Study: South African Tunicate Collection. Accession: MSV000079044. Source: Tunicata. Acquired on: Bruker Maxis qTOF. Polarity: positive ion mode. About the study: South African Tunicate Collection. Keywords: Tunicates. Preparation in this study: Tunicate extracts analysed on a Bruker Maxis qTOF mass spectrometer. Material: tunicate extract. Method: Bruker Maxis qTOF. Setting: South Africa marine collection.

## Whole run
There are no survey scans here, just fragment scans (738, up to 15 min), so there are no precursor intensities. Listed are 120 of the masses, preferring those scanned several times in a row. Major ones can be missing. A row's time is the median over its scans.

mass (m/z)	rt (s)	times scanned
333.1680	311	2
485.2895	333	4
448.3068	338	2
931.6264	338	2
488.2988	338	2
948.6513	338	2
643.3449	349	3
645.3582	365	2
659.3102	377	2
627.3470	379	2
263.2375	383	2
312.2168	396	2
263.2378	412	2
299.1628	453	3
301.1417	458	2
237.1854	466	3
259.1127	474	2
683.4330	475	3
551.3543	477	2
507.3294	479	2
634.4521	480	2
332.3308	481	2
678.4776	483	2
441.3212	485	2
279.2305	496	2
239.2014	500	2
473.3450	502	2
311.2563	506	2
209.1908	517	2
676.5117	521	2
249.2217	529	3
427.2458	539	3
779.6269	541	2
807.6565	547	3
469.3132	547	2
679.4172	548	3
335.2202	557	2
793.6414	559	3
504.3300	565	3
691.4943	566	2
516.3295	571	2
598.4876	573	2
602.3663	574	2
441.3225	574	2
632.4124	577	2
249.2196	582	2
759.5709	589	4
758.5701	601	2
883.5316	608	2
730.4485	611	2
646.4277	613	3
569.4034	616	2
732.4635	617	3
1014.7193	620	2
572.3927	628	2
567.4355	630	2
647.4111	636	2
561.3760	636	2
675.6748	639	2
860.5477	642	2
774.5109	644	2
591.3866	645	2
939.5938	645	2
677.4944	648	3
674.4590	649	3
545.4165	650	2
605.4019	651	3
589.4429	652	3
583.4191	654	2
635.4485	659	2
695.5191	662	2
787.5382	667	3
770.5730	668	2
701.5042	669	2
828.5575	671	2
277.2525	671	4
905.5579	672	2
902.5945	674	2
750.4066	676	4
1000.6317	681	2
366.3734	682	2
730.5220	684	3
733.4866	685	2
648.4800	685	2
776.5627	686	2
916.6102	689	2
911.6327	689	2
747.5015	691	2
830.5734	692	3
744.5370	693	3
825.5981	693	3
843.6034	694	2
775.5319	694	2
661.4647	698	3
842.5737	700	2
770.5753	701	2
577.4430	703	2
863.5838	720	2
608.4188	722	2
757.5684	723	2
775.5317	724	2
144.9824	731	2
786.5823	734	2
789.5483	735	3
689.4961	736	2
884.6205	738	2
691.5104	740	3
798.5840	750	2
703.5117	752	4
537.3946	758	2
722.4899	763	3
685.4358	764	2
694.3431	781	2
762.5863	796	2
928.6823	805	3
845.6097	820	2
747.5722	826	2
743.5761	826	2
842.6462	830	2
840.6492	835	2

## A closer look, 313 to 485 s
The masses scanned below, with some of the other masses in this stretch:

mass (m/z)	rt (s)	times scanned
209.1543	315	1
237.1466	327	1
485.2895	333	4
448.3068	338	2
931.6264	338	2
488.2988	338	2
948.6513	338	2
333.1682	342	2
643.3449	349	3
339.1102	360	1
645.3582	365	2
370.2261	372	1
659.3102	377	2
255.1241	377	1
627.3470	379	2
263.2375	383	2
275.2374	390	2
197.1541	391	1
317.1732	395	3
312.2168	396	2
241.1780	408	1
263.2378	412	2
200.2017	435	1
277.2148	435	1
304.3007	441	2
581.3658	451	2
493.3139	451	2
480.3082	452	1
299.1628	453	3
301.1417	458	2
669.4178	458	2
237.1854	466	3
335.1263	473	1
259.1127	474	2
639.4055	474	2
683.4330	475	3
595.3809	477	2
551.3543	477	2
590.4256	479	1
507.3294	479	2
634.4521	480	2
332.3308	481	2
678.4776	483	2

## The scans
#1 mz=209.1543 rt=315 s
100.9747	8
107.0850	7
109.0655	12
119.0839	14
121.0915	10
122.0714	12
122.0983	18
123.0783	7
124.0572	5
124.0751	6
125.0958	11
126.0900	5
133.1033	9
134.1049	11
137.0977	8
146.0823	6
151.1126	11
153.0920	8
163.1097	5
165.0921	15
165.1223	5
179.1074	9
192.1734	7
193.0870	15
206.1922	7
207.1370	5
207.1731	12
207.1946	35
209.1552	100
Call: Tentative composition C13H21O2+.

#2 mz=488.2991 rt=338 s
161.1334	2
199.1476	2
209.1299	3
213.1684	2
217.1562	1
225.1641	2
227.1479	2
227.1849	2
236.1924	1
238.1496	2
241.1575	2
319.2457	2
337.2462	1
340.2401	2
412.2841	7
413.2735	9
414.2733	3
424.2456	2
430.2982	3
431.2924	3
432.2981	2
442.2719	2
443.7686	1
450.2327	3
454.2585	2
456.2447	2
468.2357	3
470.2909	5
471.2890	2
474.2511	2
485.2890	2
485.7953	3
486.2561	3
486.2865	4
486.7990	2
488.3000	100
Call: [M+Na]+ of C26H43NO6; a weak lead is glycocholic acid, CC(CCC(=O)NCC(=O)O)C1CCC2C3C(O)CC4CC(O)CCC4(C)C3CC(O)C12C or something close to it. Class: Steroids and steroid derivatives.
Annotated peaks:
m/z 488.3000 C26H43NNaO6+ (precursor)
m/z 470.2909 C26H41NNaO5+ loss of H2O
m/z 430.2982 C26H40NO4+
m/z 225.1641 C17H21+
m/z 217.1562 C13H22NaO+
m/z 161.1334 C12H17+

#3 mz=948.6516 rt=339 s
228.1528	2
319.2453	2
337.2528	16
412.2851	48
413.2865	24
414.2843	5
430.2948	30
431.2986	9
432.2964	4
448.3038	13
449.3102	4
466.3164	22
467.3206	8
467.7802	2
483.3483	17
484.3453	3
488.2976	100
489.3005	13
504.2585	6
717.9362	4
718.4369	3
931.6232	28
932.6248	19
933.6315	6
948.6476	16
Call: Appears at about the same time as scan 2, and the two masses fit one molecule, C26H43NO6, as [M+Na]+ there and [2M+NH4]+ here. [2M+NH4]+ of C26H43NO6; a weak lead is glycocholic acid, CC(CCC(=O)NCC(=O)O)C1CCC2C3C(O)CC4CC(O)CCC4(C)C3CC(O)C12C or something close to it. Class: Steroids and steroid derivatives. This ion alone may not settle the call.
Annotated peaks:
m/z 948.6476 C52H90N3O12+ (precursor)
m/z 932.6248 C51H86N3O12+ loss of CH4
m/z 931.6232 C52H87N2O12+ loss of NH3
m/z 483.3483 C31H47O4+
m/z 412.2851 C26H38NO3+
m/z 337.2528 C24H33O+

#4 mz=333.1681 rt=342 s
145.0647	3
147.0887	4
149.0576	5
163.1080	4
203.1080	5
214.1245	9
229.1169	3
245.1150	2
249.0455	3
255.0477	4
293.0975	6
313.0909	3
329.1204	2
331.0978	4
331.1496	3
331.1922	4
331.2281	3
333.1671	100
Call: Tentative composition C17H26NaO5+. This ion alone may not settle the call.

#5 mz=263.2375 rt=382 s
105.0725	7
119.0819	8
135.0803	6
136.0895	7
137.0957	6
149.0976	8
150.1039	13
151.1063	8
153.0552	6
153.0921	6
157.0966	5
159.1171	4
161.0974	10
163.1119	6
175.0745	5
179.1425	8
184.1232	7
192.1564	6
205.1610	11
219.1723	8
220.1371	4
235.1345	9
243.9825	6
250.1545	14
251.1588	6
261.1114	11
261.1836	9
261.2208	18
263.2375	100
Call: Tentative composition C18H31O+.

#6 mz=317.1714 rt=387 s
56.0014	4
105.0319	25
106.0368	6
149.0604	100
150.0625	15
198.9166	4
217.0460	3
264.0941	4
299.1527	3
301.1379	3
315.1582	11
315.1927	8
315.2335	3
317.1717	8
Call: Tentative composition C17H26NaO4+. This ion alone may not settle the call.
Annotated peaks:
m/z 317.1717 C17H26NaO4+ (precursor)
m/z 149.0604 C9H9O2+
m/z 105.0319 C5H6NaO+

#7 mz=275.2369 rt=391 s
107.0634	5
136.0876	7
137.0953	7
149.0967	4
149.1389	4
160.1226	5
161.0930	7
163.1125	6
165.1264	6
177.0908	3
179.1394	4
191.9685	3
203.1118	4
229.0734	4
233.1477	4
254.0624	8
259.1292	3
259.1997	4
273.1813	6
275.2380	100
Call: Tentative composition C19H31O+. This scan alone may not settle the call.

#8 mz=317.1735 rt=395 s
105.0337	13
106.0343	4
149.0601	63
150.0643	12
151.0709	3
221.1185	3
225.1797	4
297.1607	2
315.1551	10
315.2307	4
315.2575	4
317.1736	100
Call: Tentative composition C17H26NaO4+.
Annotated peaks:
m/z 317.1736 C17H26NaO4+ (precursor)
m/z 221.1185 C13H17O3+ loss of C4H9NaO
m/z 149.0601 C9H9O2+
m/z 105.0337 C7H5O+

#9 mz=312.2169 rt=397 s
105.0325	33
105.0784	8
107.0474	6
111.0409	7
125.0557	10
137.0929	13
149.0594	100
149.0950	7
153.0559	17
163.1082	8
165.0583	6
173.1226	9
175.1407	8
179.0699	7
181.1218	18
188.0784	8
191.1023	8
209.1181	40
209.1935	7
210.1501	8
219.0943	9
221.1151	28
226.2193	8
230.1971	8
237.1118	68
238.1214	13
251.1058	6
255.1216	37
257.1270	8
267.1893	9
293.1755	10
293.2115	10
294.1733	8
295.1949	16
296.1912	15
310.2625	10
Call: Ion C17H30NO4+, likely [M+NH4]+ of C17H26O4; structure open.
Annotated peaks:
m/z 210.1501 C12H20NO2+
m/z 209.1181 C12H17O3+
m/z 181.1218 C11H17O2+
m/z 153.0559 C8H9O3+
m/z 149.0594 C9H9O2+
m/z 105.0325 C7H5O+

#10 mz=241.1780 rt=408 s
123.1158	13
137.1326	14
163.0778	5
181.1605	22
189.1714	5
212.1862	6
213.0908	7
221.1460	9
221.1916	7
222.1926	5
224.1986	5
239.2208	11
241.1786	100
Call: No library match. Tentative formulas, best first: C14H25O3+ 0.12. Fragments with one fitting formula: 137.1326 C10H17+.

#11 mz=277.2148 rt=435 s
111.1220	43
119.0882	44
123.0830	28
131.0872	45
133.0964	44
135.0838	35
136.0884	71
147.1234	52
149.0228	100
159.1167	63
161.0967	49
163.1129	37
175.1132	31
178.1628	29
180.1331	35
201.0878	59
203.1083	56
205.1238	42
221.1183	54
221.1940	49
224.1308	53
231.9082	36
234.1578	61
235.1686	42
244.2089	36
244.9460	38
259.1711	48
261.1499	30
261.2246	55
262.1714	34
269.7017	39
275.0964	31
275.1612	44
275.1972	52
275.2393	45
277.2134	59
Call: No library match. Formula: undetermined. Neutral losses: C3H6 to 235.1686.

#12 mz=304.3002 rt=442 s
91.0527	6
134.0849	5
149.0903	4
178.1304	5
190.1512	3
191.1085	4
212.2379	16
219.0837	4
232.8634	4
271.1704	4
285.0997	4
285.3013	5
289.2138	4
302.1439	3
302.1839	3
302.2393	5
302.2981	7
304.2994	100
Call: The ion is C21H38N+.

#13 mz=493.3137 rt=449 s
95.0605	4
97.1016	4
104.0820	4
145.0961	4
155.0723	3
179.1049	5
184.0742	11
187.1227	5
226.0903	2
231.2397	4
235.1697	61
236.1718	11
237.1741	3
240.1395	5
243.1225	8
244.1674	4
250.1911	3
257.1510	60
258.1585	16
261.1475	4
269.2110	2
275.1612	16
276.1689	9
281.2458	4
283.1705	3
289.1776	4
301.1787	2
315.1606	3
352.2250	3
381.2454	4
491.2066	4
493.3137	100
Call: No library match. Formula: undetermined. Fragments with one fitting formula: 104.0820 C3H10N3O+, 97.1016 C7H13+, 95.0605 C5H7N2+.

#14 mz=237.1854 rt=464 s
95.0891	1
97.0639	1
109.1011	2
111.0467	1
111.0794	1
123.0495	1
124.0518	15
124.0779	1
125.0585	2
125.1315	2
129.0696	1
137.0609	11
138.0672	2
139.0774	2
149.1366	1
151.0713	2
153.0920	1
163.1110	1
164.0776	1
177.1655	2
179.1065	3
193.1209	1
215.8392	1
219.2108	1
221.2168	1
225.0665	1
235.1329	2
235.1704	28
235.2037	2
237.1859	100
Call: Ion C15H25O2+, likely [M+H]+ of C15H24O2; structure open.
Annotated peaks:
m/z 237.1859 C15H25O2+ (precursor)
m/z 179.1065 C11H15O2+ loss of C4H10
m/z 177.1655 C13H21+ loss of C2H4O2
m/z 163.1110 C11H15O+ loss of C4H10O
m/z 153.0920 C9H13O2+ loss of C6H12
m/z 137.0609 C8H9O2+
m/z 125.1315 C9H17+
m/z 111.0794 C7H11O+
m/z 109.1011 C8H13+
m/z 97.0639 C6H9O+
Chance of each structure for C15H24O2 [M+H]+:
CCCCCCCCCc1cc(=O)cc(C)o1 (in silico) (5%)
4-methyl-6-nonylpyran-2-one, CCCCCCCCCc1cc(C)cc(=O)o1 (5%)
other (90%)

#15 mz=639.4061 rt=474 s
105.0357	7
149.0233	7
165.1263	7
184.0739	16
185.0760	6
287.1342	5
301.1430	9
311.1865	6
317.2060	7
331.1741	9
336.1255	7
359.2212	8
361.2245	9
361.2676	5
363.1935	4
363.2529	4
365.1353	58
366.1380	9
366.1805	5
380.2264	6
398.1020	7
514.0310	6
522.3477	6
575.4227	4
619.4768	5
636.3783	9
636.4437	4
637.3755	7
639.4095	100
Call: Tentative composition C33H60NaO10+. This ion alone may not settle the call.

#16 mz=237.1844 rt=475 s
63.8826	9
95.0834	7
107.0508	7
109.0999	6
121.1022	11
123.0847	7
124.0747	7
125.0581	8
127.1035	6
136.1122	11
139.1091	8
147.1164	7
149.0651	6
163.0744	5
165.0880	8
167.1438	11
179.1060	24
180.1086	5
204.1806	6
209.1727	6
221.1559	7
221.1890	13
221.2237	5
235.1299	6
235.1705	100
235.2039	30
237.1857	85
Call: Tentative composition C15H25O2+.

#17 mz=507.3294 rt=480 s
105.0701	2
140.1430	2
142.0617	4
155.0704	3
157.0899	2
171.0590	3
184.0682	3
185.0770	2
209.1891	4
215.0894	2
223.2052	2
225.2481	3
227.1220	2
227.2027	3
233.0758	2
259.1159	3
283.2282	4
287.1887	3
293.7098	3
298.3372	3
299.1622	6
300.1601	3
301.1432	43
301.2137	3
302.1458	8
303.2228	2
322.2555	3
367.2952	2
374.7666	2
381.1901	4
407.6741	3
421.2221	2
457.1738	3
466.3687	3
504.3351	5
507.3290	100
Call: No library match. Formula: undetermined. Fragments with one fitting formula: 140.1430 C9H18N+, 105.0701 C8H9+.

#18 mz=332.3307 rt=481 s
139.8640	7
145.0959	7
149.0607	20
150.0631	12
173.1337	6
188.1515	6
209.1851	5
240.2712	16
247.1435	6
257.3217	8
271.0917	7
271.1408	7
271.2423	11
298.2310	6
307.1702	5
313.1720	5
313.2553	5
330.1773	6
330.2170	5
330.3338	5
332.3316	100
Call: Tentative composition C23H42N+.

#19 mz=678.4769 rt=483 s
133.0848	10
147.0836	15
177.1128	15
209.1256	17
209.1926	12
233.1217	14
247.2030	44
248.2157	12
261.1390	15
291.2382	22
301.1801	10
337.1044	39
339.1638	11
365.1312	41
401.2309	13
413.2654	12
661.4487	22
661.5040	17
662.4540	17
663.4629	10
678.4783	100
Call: Tentative composition C35H68NO11+.

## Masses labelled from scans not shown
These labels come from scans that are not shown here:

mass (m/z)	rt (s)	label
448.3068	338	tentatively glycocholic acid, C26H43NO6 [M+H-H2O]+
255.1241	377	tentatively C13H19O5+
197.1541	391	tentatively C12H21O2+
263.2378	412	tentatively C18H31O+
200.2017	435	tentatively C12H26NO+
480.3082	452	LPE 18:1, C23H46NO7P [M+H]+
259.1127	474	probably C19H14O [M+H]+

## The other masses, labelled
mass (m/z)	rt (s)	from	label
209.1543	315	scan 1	tentatively C13H21O2+
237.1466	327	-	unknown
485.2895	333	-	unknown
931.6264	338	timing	probably [2M+H]+ of the molecule that gives 488.2988 (tentatively glycocholic acid or an isomer)
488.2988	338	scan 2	tentatively glycocholic acid or an isomer, C26H43NO6 [M+Na]+
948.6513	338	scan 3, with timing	probably [2M+NH4]+ of the molecule that gives 488.2988 (tentatively glycocholic acid or an isomer)
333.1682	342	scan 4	tentatively C17H26NaO5+
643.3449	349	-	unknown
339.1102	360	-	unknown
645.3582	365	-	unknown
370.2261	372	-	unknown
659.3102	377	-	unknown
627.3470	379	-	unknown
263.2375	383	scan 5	tentatively C18H31O+
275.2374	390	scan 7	tentatively C19H31O+
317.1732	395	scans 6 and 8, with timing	probably [M+Na]+ of the molecule that gives 312.2168 (C17H26O4)
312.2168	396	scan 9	probably C17H26O4 [M+NH4]+
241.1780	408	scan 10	unknown
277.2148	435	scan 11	unknown
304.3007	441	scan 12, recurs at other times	probably C21H38N+ (perhaps background, or a peak's tail)
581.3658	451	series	probably a PEG-type polymer or detergent, in a series 44.026 Da apart in neutral mass
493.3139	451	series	probably a PEG-type polymer or detergent, in a series 44.026 Da apart in neutral mass
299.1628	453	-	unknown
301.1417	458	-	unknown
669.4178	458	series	probably a PEG-type polymer or detergent, in a series 44.026 Da apart in neutral mass
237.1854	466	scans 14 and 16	probably C15H24O2 [M+H]+
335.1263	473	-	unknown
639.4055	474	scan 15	tentatively C33H60NaO10+, in a PEG-type series, so probably a contaminant
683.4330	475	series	probably a PEG-type polymer or detergent, in a series 44.026 Da apart in neutral mass
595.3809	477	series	probably a PEG-type polymer or detergent, in a series 44.026 Da apart in neutral mass
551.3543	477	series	probably a PEG-type polymer or detergent, in a series 44.026 Da apart in neutral mass
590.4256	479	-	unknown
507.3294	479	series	probably a PEG-type polymer or detergent, in a series 44.026 Da apart in neutral mass
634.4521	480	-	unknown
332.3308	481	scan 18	tentatively C23H42N+
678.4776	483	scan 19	tentatively C35H68NO11+

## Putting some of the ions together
- At 338 s, 3 masses probably come from one molecule, tentatively glycocholic acid or an isomer (C26H43NO6): 488.2988 [M+Na]+, 931.6264 [2M+H]+ and 948.6513 [2M+NH4]+.
- At 396 s, 2 masses probably come from one molecule, C17H26O4: 312.2168 [M+NH4]+ and 317.1732 [M+Na]+.